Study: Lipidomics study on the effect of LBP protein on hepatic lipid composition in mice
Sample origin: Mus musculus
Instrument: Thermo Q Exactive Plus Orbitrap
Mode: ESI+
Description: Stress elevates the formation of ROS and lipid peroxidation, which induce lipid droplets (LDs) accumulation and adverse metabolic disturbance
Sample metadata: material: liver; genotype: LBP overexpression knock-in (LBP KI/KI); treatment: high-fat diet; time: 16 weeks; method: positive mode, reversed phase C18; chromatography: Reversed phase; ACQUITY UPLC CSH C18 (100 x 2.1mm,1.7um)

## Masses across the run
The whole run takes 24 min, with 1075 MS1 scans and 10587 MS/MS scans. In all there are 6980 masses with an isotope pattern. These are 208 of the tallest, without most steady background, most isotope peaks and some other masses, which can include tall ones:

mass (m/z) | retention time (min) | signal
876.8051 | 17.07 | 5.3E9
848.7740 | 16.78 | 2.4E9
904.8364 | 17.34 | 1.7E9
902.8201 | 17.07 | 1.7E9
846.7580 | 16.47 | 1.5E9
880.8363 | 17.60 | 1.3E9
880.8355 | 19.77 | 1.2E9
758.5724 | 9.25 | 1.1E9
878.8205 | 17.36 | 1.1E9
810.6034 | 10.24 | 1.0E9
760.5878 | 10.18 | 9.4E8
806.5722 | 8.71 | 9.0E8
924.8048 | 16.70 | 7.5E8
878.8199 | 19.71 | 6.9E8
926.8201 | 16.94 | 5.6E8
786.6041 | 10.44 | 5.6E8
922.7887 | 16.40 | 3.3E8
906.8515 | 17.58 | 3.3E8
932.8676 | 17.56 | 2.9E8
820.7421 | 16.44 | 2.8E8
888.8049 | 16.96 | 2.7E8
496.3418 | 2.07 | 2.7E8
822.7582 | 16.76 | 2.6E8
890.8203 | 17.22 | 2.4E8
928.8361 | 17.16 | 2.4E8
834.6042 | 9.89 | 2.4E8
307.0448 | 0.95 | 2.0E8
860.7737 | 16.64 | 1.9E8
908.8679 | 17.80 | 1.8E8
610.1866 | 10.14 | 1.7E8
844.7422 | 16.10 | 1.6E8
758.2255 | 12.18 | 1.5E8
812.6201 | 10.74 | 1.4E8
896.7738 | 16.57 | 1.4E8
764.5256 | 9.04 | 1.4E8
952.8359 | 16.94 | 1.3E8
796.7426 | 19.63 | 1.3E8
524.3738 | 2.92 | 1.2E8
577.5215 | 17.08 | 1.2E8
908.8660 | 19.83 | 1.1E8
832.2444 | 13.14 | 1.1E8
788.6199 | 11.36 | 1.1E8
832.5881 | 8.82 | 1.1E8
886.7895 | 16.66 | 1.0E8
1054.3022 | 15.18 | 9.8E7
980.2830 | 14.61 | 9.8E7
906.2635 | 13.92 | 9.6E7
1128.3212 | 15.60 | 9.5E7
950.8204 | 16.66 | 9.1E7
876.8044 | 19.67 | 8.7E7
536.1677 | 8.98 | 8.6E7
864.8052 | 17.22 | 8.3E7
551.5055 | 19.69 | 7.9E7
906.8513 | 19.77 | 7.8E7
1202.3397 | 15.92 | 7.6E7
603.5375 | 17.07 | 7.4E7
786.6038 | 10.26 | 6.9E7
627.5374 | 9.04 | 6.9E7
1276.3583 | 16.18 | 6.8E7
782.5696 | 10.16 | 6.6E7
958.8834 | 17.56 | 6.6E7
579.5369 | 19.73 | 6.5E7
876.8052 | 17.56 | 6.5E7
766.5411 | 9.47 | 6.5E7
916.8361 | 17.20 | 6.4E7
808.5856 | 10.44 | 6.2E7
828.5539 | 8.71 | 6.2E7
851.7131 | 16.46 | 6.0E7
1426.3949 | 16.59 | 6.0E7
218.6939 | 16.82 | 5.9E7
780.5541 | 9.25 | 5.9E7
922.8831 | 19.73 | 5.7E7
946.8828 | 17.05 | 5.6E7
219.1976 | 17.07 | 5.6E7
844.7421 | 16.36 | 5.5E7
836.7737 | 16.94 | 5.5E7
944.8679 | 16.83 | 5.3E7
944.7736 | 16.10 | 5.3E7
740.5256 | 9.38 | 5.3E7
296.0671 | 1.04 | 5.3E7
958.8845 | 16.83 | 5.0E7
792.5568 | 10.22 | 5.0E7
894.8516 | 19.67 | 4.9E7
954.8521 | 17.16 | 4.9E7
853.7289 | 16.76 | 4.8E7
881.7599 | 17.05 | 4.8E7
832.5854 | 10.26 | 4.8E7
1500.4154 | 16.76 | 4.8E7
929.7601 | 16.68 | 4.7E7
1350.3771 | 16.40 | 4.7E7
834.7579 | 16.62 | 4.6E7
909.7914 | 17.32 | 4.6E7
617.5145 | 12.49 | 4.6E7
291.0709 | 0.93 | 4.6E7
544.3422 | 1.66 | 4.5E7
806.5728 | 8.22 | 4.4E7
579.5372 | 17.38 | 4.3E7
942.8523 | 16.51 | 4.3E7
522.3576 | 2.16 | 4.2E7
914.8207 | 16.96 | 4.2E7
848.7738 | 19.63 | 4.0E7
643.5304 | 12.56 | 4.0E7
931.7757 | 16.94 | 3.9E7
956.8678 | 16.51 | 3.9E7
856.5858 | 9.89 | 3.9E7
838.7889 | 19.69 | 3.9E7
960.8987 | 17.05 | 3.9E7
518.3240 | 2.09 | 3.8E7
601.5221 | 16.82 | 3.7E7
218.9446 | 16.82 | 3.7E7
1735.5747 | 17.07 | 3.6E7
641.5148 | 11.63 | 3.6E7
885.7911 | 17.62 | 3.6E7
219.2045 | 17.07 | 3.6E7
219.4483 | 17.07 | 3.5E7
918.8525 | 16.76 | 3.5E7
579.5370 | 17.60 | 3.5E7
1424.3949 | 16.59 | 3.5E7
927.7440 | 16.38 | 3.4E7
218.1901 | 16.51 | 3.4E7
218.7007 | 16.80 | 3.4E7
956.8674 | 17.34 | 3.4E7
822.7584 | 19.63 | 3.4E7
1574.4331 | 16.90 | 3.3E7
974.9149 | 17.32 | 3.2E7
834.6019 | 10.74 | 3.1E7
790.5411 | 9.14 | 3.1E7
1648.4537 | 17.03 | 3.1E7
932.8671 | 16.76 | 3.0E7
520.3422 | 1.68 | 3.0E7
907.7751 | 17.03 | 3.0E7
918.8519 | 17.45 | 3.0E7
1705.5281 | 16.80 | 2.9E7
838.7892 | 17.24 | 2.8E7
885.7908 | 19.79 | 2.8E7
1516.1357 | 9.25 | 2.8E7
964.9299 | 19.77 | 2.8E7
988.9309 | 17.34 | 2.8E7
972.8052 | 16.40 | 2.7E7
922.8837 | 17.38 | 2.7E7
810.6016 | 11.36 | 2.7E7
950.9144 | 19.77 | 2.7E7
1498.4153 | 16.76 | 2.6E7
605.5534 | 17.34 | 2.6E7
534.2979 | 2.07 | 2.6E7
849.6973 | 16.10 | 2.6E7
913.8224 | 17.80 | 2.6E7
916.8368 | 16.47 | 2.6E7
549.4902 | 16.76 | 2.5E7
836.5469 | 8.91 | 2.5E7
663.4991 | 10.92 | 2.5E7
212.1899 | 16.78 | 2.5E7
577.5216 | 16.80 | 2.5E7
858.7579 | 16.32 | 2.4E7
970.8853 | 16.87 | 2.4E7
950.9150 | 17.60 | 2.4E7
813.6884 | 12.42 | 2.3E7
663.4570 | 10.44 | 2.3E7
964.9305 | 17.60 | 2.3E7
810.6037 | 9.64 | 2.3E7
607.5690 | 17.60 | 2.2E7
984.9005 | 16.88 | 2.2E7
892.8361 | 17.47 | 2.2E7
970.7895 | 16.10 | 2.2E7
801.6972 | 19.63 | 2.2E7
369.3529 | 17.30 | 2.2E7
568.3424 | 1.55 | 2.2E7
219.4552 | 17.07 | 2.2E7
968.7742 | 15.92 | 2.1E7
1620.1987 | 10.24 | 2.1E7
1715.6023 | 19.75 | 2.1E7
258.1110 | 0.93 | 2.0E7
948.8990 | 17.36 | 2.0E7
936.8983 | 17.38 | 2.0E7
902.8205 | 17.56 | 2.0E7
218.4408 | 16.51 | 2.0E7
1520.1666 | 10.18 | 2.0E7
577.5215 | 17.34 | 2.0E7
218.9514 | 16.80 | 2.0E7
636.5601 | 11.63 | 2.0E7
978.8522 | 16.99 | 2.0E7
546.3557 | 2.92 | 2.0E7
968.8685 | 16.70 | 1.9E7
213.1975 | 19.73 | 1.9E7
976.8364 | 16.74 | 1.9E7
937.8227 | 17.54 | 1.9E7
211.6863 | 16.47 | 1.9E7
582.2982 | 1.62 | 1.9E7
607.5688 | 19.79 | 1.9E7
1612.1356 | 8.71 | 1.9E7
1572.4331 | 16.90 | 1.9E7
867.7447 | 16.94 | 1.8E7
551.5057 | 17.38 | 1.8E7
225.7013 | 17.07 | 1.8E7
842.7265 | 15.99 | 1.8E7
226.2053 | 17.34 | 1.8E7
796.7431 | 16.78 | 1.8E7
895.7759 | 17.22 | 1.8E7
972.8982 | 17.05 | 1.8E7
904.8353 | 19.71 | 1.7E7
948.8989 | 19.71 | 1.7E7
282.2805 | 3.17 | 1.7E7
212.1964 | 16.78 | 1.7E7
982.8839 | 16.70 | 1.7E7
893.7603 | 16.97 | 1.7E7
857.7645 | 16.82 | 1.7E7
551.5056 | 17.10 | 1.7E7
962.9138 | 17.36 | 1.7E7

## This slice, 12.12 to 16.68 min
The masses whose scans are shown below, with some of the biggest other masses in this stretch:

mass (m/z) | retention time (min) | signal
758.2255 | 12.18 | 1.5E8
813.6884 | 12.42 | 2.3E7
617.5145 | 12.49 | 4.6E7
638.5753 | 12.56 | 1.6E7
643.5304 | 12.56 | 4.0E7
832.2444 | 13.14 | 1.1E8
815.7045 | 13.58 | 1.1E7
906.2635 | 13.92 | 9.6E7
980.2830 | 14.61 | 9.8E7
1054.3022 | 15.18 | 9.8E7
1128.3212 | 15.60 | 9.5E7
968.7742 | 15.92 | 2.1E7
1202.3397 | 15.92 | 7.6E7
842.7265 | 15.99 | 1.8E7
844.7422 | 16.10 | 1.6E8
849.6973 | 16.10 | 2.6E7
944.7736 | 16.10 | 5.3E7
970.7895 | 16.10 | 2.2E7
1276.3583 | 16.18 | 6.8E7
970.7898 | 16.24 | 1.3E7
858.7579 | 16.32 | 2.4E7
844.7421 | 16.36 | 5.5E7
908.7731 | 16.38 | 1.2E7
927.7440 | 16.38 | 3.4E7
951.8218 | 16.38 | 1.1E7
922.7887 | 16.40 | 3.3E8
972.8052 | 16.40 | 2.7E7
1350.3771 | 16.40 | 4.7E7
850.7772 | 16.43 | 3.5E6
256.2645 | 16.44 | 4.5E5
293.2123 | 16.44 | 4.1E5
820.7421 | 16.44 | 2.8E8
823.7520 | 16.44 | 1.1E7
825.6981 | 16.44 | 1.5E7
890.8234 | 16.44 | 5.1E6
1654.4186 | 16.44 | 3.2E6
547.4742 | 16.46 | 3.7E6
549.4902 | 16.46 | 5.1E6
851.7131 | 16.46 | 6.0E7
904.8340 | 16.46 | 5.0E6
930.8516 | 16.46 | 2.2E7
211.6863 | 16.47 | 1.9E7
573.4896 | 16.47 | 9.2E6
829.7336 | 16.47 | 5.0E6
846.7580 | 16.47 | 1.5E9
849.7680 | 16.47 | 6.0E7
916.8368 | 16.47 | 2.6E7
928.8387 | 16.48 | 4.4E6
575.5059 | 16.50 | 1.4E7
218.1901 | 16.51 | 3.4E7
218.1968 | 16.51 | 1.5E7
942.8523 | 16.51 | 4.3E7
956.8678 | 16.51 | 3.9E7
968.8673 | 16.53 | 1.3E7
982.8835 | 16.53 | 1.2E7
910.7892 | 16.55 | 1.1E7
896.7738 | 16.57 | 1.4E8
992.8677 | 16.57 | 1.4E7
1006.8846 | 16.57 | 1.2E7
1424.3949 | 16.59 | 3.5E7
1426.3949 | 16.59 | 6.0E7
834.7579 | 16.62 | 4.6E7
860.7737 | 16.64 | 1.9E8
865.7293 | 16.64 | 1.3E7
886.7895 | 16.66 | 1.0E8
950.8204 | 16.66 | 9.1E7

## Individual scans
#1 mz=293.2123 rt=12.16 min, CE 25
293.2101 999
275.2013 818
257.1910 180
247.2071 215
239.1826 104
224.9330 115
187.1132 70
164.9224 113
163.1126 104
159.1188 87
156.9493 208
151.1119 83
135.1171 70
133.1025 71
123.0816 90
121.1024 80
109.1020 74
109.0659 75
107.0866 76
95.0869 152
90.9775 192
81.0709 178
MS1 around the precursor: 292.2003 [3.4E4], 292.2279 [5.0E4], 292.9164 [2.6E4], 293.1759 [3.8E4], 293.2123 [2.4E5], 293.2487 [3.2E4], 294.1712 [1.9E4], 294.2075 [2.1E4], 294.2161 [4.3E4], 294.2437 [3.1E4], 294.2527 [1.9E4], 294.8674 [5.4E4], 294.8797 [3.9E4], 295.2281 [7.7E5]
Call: Losses from the precursor: 2 H2O to 257.1910, CH2O2 to 247.2071. Fragments with one fitting formula: 159.1188 C12H15+, 133.1025 C10H13+, 123.0816 C8H11O+, 121.1024 C9H13+, 109.1020 C8H13+, 109.0659 C7H9O+, 107.0866 C8H11+, 95.0869 C7H11+, 81.0709 C6H9+. No confident formula. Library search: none.

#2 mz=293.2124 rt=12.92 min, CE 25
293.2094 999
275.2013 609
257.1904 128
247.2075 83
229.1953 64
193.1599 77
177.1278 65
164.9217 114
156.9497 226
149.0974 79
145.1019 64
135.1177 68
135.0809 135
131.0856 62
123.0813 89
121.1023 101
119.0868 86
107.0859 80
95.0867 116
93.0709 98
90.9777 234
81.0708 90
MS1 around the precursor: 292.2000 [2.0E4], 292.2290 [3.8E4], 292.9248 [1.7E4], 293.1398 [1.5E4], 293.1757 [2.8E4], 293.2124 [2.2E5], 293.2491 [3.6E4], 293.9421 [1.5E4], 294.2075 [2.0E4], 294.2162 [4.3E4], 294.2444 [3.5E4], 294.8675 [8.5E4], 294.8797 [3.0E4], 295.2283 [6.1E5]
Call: Losses from the precursor: CH2O2 to 247.2075. Fragments with one fitting formula: 149.0974 C10H13O+, 145.1019 C11H13+, 135.1177 C10H15+, 123.0813 C8H11O+, 121.1023 C9H13+, 119.0868 C9H11+, 107.0859 C8H11+, 95.0867 C7H11+, 93.0709 C7H9+, 81.0708 C6H9+. No confident formula. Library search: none.

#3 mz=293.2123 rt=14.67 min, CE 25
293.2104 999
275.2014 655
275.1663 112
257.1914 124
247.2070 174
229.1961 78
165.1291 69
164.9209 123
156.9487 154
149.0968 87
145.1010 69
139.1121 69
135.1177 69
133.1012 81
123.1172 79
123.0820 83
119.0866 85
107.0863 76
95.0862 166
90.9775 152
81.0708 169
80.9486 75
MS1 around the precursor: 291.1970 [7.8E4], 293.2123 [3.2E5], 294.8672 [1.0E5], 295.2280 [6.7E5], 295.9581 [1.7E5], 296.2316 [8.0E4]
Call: Losses from the precursor: 2 H2O to 257.1914, CH2O2 to 247.2070, CH2O2 + H2O to 229.1961. Fragments with one fitting formula: 165.1291 C11H17O+, 135.1177 C10H15+, 123.1172 C9H15+, 123.0820 C8H11O+, 119.0866 C9H11+, 107.0863 C8H11+, 95.0862 C7H11+, 81.0708 C6H9+. No confident formula. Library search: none.

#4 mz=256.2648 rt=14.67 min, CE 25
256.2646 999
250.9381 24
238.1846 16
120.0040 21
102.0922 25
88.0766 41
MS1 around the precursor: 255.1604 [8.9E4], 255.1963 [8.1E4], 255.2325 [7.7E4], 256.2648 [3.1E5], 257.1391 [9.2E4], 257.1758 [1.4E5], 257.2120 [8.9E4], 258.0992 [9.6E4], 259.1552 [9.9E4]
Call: Best ion formula, uncertain: C16H34NO+. Estimated probability 0.67.
Fragment ions:
- 88.0766: C4H10NO+
- 102.0922: C5H12NO+
- 256.2646: C16H34NO+ precursor

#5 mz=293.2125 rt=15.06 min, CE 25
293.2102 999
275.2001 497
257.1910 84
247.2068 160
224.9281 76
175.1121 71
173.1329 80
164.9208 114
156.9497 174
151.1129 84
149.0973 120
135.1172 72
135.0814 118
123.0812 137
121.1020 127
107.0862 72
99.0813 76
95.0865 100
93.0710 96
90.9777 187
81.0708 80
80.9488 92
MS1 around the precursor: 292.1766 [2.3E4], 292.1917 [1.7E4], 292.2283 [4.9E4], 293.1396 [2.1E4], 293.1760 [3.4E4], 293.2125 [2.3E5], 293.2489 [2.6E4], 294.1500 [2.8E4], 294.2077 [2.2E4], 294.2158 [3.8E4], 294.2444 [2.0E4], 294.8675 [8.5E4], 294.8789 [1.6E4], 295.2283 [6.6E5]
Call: Losses from the precursor: CH2O2 to 247.2068. Fragments with one fitting formula: 151.1129 C10H15O+, 149.0973 C10H13O+, 135.0814 C9H11O+, 123.0812 C8H11O+, 121.1020 C9H13+, 107.0862 C8H11+, 99.0813 C6H11O+, 95.0865 C7H11+, 93.0710 C7H9+, 81.0708 C6H9+. No confident formula. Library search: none.

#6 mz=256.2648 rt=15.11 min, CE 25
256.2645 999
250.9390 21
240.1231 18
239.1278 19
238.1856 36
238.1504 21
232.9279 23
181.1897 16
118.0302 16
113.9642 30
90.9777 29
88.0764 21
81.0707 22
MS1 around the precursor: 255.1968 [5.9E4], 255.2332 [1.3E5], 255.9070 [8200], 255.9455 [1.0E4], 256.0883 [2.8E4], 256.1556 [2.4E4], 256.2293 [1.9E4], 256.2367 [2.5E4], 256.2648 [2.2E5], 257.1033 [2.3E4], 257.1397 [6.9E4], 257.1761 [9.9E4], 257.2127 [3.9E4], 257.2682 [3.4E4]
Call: Best ion formula, uncertain: C16H34NO+. This scan alone may not settle the call.

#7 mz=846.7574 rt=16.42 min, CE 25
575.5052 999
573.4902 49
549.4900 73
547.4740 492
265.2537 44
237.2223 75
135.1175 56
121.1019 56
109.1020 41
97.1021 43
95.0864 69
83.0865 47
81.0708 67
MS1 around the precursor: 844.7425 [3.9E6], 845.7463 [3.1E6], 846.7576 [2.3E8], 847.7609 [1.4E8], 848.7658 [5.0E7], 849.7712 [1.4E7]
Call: Level 3: TG 50:3 | C53H96O6 | [M+NH4]+. Sum composition; the individual chains are not resolved.
Fragment ions:
- 81.0708: C6H9+
- 83.0865: C6H11+
- 95.0864: C7H11+
- 97.1021: C7H13+
- 109.1020: C8H13+
- 121.1019: C9H13+
- 135.1175: C10H15+
- 237.2223: C16H29O+
- 265.2537: C18H33O+
- 549.4900: C35H65O4+
- 573.4902: C37H65O4+

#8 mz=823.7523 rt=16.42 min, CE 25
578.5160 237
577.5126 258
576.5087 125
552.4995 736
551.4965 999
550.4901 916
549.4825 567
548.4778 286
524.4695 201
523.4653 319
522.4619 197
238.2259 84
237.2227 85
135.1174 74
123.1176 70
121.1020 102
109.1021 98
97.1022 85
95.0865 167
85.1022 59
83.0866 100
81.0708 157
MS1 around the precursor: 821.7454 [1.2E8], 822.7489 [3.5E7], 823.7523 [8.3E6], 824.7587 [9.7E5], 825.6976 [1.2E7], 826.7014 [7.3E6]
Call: Best ion formula, uncertain: C50H99N2O6+. Another ion of the same compound would help confirm this.

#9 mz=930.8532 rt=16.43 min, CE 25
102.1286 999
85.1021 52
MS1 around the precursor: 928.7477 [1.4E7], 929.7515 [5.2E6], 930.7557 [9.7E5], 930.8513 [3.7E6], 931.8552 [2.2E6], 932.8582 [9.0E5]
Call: Best ion formula, uncertain: C59H112NO6+. Estimated probability 0.83.
Fragment ions:
- 85.1021: C6H13+

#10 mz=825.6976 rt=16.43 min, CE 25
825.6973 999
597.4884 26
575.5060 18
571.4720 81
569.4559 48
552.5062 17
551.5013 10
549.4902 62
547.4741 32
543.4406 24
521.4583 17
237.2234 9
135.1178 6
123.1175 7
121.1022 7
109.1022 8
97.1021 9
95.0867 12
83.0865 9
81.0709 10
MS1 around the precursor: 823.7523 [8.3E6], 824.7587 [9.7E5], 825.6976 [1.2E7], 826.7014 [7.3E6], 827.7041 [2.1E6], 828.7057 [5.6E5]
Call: Best ion formula, uncertain: C51H94NaO6+.
Fragment ions:
- 81.0709: C6H9+
- 83.0865: C6H11+
- 95.0867: C7H11+
- 97.1021: C7H13+
- 109.1022: C8H13+
- 121.1022: C9H13+
- 123.1175: C9H15+
- 135.1178: C10H15+
- 237.2234: C16H29O+
- 521.4583: C31H62NaO4+
- 543.4406: C33H60NaO4+
- 547.4741: C33H64NaO4+
- 571.4720: C35H64NaO4+
- 597.4884: C37H66NaO4+
- 825.6973: C51H94NaO6+ precursor

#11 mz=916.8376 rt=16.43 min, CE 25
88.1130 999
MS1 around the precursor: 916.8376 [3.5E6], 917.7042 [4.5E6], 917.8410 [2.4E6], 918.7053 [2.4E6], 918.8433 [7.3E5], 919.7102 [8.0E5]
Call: Best ion formula, uncertain: C58H110NO6+. Estimated probability 0.86. Likely class: Glycerolipids.

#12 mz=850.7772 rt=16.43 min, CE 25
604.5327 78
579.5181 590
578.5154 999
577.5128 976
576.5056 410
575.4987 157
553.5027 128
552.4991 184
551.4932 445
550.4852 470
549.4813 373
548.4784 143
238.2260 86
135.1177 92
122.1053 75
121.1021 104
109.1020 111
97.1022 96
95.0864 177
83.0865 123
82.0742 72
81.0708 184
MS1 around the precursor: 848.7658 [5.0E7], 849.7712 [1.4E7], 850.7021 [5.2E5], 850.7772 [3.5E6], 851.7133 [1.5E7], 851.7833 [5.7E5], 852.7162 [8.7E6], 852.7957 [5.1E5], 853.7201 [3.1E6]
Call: Best ion formula, uncertain: C53H102NO6+. The selected precursor is its M+2 isotope peak. Estimated probability 0.81.

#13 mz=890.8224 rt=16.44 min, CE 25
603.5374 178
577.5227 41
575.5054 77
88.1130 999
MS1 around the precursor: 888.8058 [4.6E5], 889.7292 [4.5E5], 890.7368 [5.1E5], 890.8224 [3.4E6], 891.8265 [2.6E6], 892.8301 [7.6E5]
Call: Best ion formula, uncertain: C56H108NO6+. Estimated probability 0.60.
Fragment ions:
- 577.5227: C37H69O4+
- 603.5374: C39H71O4+

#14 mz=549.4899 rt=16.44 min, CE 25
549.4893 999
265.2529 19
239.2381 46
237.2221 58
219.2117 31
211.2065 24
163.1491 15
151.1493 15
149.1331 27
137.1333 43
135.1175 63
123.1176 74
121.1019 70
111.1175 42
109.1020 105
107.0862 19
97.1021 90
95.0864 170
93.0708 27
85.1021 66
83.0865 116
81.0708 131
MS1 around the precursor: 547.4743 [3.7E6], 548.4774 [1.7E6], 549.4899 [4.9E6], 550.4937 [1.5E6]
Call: Elutes with scan 10, which has this ion among its fragments, so it may be a piece formed before the scan. From this scan alone: Ion formula C35H65O4+; adduct and structure open. Estimated probability 1.00. Likely class: Glycerolipids.
Fragment ions:
- 81.0708: C6H9+
- 83.0865: C6H11+
- 85.1021: C6H13+
- 93.0708: C7H9+
- 95.0864: C7H11+
- 97.1021: C7H13+
- 107.0862: C8H11+
- 109.1020: C8H13+
- 111.1175: C8H15+
- 121.1019: C9H13+
- 123.1176: C9H15+
- 135.1175: C10H15+
- 137.1333: C10H17+
- 149.1331: C11H17+
- 151.1493: C11H19+
- 163.1491: C12H19+
- 211.2065: C14H27O+
- 219.2117: C16H27+
- 239.2381: C16H31O+
- 549.4893: C35H65O4+ precursor

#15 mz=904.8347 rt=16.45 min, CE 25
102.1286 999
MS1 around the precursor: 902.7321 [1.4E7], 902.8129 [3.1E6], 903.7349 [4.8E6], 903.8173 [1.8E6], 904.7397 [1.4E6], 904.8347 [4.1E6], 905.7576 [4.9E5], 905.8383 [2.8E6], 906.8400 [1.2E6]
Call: Best ion formula, uncertain: C57H110NO6+. Estimated probability 0.86.

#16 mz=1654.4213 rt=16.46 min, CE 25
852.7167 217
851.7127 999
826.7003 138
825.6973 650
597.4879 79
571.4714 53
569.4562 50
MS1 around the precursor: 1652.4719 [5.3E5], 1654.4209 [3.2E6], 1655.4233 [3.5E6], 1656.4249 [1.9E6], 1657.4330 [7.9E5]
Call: Best ion formula, uncertain: C106H189O12+. Another ion of the same compound would help confirm this. Much of the strong signal is not assigned to this ion.

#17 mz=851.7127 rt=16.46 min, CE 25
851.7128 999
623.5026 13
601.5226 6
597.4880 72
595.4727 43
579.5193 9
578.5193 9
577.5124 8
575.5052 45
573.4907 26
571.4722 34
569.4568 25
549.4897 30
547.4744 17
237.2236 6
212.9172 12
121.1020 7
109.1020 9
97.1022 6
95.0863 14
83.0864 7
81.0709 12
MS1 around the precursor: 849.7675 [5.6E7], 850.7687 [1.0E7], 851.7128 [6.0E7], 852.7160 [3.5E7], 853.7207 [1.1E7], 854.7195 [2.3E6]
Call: Elutes with scan 7, and the two masses fit one molecule, C53H96O6, as [M+NH4]+ there and [M+Na]+ here. So this ion is probably C53H96NaO6+.
Fragment ions:
- 81.0709: C6H9+
- 83.0864: C6H11+
- 95.0863: C7H11+
- 97.1022: C7H13+
- 109.1020: C8H13+
- 121.1020: C9H13+
- 237.2236: C16H29O+
- 549.4897: C33H66NaO4+
- 569.4568: C35H62NaO4+
- 571.4722: C35H64NaO4+
- 575.5052: C35H68NaO4+
- 579.5193: C40H67O2+
- 595.4727: C37H64NaO4+
- 597.4880: C37H66NaO4+
- 851.7128: C53H96NaO6+ precursor

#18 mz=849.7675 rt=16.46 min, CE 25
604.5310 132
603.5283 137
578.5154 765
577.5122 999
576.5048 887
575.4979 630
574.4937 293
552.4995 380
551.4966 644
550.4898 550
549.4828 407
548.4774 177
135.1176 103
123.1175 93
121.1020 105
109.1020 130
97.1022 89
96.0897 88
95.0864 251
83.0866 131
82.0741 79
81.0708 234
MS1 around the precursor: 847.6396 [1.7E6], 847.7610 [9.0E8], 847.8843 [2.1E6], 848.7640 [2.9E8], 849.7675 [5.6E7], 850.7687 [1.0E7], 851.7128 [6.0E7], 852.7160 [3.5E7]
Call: Best ion formula, uncertain: C52H101N2O6+. Another ion of the same compound would help confirm this. Estimated probability 0.79.
Fragment ions:
- 81.0708: C6H9+
- 83.0866: C6H11+
- 95.0864: C7H11+
- 97.1022: C7H13+
- 109.1020: C8H13+
- 121.1020: C9H13+
- 123.1175: C9H15+
- 135.1176: C10H15+
- 550.4898: C34H64NO4+
- 575.4979: C36H65NO4+•
- 576.5048: C36H66NO4+
- 577.5122: C36H67NO4+•
- 603.5283: C38H69NO4+•

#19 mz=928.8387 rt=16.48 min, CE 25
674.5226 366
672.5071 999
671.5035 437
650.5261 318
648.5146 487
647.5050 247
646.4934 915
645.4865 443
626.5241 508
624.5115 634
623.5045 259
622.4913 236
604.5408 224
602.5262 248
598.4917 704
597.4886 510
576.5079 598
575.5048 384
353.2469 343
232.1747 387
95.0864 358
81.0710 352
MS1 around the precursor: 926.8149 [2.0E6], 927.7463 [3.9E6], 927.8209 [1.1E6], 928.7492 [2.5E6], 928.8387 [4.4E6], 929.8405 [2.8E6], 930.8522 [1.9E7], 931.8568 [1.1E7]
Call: Best ion formula, uncertain: C59H110NO6+.

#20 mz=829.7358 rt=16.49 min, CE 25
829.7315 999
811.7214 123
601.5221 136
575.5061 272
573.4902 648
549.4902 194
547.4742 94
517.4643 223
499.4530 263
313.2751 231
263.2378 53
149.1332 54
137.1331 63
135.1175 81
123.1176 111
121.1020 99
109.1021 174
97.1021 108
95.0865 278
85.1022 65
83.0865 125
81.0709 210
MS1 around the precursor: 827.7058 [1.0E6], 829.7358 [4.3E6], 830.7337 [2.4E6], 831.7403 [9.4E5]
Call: Appears at about the same time as scan 7, and together they fit one molecule, C53H96O6, as [M+NH4]+ there and [M+H]+ here. That would make the ion C53H97O6+.
Fragment ions:
- 81.0709: C6H9+
- 83.0865: C6H11+
- 85.1022: C6H13+
- 95.0865: C7H11+
- 97.1021: C7H13+
- 109.1021: C8H13+
- 121.1020: C9H13+
- 123.1176: C9H15+
- 135.1175: C10H15+
- 137.1331: C10H17+
- 149.1332: C11H17+
- 313.2751: C19H37O3+
- 499.4530: C34H59O2+
- 517.4643: C34H61O3+
- 549.4902: C35H65O4+
- 573.4902: C37H65O4+
- 575.5061: C37H67O4+
- 601.5221: C39H69O4+
- 811.7214: C53H95O5+ (H2O lost)
- 829.7315: C53H97O6+ precursor

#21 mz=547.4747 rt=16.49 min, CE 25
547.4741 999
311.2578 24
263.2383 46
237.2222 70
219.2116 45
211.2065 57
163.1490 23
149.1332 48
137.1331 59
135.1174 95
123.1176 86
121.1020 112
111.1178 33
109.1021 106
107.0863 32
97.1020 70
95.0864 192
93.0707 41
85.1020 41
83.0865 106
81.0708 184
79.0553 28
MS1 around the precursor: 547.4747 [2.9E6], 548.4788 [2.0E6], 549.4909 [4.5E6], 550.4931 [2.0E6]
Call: Appears at about the same time as scan 10, which has this ion among its fragments, so it may be a piece broken off in the ion source. Going by this scan only: Best ion formula, uncertain: C35H63O4+. Estimated probability 0.67.
Fragment ions:
- 79.0553: C6H7+
- 81.0708: C6H9+
- 83.0865: C6H11+
- 85.1020: C6H13+
- 93.0707: C7H9+
- 95.0864: C7H11+
- 97.1020: C7H13+
- 107.0863: C8H11+
- 109.1021: C8H13+
- 111.1178: C8H15+
- 121.1020: C9H13+
- 123.1176: C9H15+
- 135.1174: C10H15+
- 137.1331: C10H17+
- 149.1332: C11H17+
- 163.1490: C12H19+
- 211.2065: C14H27O+
- 219.2116: C16H27+
- 263.2383: C18H31O+
- 547.4741: C35H63O4+ precursor

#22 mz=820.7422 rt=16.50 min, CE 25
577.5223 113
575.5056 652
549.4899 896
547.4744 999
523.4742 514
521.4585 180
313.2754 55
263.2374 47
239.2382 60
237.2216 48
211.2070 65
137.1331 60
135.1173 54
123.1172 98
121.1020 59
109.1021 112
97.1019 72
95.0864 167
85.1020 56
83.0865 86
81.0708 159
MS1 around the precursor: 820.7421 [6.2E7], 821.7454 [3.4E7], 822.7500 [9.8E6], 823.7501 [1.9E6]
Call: Lipid: TG 48:2 (C51H94O6, [M+NH4]+).
Fragment ions:
- 81.0708: C6H9+
- 83.0865: C6H11+
- 85.1020: C6H13+
- 95.0864: C7H11+
- 97.1019: C7H13+
- 109.1021: C8H13+
- 121.1020: C9H13+
- 123.1172: C9H15+
- 135.1173: C10H15+
- 137.1331: C10H17+
- 211.2070: C14H27O+
- 239.2382: C16H31O+
- 313.2754: C19H37O3+
- 521.4585: C33H61O4+
- 523.4742: C33H63O4+
- 547.4744: C35H63O4+
- 577.5223: C37H69O4+

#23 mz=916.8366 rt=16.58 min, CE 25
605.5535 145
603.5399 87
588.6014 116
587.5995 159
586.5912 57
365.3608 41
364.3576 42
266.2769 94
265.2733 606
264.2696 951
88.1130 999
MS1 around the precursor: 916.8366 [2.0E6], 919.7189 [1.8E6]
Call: Ion formula C58H110NO6+; adduct and structure open. Estimated probability 0.92. Likely class: Glycerolipids.
Fragment ions:
- 264.2696: C18H34N+
- 603.5399: C39H71O4+
- 605.5535: C39H73O4+

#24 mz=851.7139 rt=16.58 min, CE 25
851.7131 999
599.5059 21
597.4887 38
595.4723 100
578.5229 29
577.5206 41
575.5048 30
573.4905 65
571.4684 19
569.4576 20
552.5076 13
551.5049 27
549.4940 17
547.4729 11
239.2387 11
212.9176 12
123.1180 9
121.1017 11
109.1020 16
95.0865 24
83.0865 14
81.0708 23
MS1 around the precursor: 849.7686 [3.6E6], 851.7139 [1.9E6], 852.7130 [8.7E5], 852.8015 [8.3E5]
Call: Elutes with scan 7, and together they fit one molecule, C53H96O6, as [M+NH4]+ there and [M+Na]+ here. The ion is then C53H96NaO6+.
Fragment ions:
- 81.0708: C6H9+
- 83.0865: C6H11+
- 95.0865: C7H11+
- 109.1020: C8H13+
- 121.1017: C9H13+
- 123.1180: C9H15+
- 239.2387: C16H31O+
- 547.4729: C33H64NaO4+
- 549.4940: C35H65O4+
- 551.5049: C33H68NaO4+
- 569.4576: C35H62NaO4+
- 575.5048: C35H68NaO4+
- 577.5206: C35H70NaO4+
- 595.4723: C37H64NaO4+
- 597.4887: C37H66NaO4+
- 851.7131: C53H96NaO6+ precursor

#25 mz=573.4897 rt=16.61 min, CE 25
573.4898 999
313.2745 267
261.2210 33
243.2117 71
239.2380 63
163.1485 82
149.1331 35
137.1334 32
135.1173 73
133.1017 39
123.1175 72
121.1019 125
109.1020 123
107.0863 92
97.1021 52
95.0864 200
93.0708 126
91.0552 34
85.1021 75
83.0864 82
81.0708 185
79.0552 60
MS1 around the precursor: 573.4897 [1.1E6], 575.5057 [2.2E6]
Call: Best ion formula, uncertain: C37H65O4+. Estimated probability 0.71.
Fragment ions:
- 79.0552: C6H7+
- 81.0708: C6H9+
- 83.0864: C6H11+
- 85.1021: C6H13+
- 91.0552: C7H7+
- 93.0708: C7H9+
- 95.0864: C7H11+
- 97.1021: C7H13+
- 107.0863: C8H11+
- 109.1020: C8H13+
- 121.1019: C9H13+
- 123.1175: C9H15+
- 133.1017: C10H13+
- 135.1173: C10H15+
- 137.1334: C10H17+
- 149.1331: C11H17+
- 163.1485: C12H19+
- 239.2380: C16H31O+
- 243.2117: C18H27+
- 573.4898: C37H65O4+ precursor

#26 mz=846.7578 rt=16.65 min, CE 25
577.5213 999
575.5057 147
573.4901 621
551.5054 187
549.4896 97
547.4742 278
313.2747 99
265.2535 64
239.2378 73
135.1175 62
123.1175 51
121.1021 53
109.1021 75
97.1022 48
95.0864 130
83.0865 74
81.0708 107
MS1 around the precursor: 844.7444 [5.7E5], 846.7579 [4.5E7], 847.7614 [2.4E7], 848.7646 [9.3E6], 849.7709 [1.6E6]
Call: Level 3: TG 50:3 | C53H96O6 | [M+NH4]+. Sum composition; the individual chains are not resolved.
Fragment ions:
- 81.0708: C6H9+
- 83.0865: C6H11+
- 95.0864: C7H11+
- 97.1022: C7H13+
- 109.1021: C8H13+
- 121.1021: C9H13+
- 123.1175: C9H15+
- 135.1175: C10H15+
- 547.4742: C35H63O4+
- 573.4901: C37H65O4+
- 575.5057: C37H67O4+

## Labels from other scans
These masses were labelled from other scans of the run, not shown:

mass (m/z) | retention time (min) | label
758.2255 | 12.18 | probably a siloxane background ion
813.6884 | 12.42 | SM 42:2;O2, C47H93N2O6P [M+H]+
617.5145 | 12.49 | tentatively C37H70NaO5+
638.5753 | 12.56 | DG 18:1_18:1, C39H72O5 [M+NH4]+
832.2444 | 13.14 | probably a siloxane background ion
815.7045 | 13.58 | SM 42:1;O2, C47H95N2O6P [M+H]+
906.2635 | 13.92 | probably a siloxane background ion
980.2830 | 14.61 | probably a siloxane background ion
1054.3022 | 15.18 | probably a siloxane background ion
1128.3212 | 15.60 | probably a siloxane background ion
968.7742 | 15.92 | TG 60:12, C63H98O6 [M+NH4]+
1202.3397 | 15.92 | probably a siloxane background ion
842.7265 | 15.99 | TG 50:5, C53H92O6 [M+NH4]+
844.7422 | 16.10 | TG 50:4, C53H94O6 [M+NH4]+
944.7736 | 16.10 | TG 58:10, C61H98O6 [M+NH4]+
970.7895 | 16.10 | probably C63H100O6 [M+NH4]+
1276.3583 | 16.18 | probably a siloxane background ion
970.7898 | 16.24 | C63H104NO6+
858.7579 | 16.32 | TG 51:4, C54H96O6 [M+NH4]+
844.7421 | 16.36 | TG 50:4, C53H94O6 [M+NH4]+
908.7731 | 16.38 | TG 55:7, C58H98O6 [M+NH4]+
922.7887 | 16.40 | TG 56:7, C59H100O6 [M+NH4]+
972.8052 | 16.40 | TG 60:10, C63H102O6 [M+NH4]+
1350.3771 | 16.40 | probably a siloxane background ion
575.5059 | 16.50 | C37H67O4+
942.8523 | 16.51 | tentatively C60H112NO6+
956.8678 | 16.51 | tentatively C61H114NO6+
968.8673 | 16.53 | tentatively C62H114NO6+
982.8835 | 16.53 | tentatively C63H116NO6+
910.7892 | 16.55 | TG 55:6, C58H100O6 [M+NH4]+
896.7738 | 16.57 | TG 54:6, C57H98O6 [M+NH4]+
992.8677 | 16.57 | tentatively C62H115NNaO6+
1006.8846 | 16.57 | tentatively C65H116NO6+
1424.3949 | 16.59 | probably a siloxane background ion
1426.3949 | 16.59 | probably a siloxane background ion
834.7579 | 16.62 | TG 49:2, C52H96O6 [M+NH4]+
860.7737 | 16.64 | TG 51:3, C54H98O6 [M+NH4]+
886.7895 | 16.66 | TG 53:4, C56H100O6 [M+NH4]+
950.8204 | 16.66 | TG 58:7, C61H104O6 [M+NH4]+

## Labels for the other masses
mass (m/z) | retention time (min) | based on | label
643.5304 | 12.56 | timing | probably [M+Na]+ of the molecule that gives 638.5753 (DG 18:1_18:1)
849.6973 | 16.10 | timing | probably [M+Na]+ of the molecule that gives 844.7422 (TG 50:4)
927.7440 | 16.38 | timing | probably [M+Na]+ of the molecule that gives 922.7887 (TG 56:7)
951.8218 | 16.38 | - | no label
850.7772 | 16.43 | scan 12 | perhaps an isotope peak of C53H102NO6+
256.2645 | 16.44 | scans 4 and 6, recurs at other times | tentatively C16H34NO+ (perhaps background, or a peak's tail)
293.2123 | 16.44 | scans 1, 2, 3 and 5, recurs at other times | no label (perhaps background, or a peak's tail)
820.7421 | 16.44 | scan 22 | TG 48:2, C51H94O6 [M+NH4]+
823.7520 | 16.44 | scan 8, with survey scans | probably an isotope peak of 820.7421, and not the ion that its scan alone suggests
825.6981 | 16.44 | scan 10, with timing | probably [M+Na]+ of the molecule that gives 820.7421 (TG 48:2)
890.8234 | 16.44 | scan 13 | tentatively C56H108NO6+
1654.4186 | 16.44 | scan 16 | tentatively C106H189O12+ (the spectrum may be mixed)
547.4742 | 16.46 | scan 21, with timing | C35H63O4+, probably an in-source fragment of the molecule that gives 820.7421 (TG 48:2)
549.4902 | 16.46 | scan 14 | C35H65O4+
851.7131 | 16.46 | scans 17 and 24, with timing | probably [M+Na]+ of the molecule that gives 846.7580 (TG 50:3)
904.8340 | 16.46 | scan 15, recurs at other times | tentatively C57H110NO6+ (perhaps background, or a peak's tail)
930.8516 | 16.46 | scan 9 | tentatively C59H112NO6+
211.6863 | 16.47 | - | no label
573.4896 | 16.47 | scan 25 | tentatively C37H65O4+
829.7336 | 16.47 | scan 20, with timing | probably [M+H]+ of the molecule that gives 846.7580 (TG 50:3)
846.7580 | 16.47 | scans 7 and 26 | TG 50:3, C53H96O6 [M+NH4]+
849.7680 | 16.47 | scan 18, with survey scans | probably an isotope peak of 846.7580, and not the ion that its scan alone suggests
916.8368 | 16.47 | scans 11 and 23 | tentatively C58H110NO6+
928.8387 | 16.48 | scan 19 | tentatively C59H110NO6+
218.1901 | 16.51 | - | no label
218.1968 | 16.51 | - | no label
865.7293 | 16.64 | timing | probably [M+Na]+ of the molecule that gives 860.7737 (TG 51:3)

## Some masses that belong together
- At 12.56 min, 2 masses probably come from one molecule, DG 18:1_18:1 (C39H72O5): 638.5753 [M+NH4]+ and 643.5304 [M+Na]+.
- At 16.10 min, 2 masses probably come from one molecule, TG 50:4 (C53H94O6): 844.7422 [M+NH4]+ and 849.6973 [M+Na]+.
- At 16.40 min, 2 masses probably come from one molecule, TG 56:7 (C59H100O6): 922.7887 [M+NH4]+ and 927.7440 [M+Na]+.
- At 16.44 min, 3 masses probably come from one molecule, TG 48:2 (C51H94O6): 820.7421 [M+NH4]+, 825.6981 [M+Na]+ and 547.4742 fragment.
- At 16.47 min, 3 masses probably come from one molecule, TG 50:3 (C53H96O6): 846.7580 [M+NH4]+, 829.7336 [M+H]+ and 851.7131 [M+Na]+.
- At 16.64 min, 2 masses probably come from one molecule, TG 51:3 (C54H98O6): 860.7737 [M+NH4]+ and 865.7293 [M+Na]+.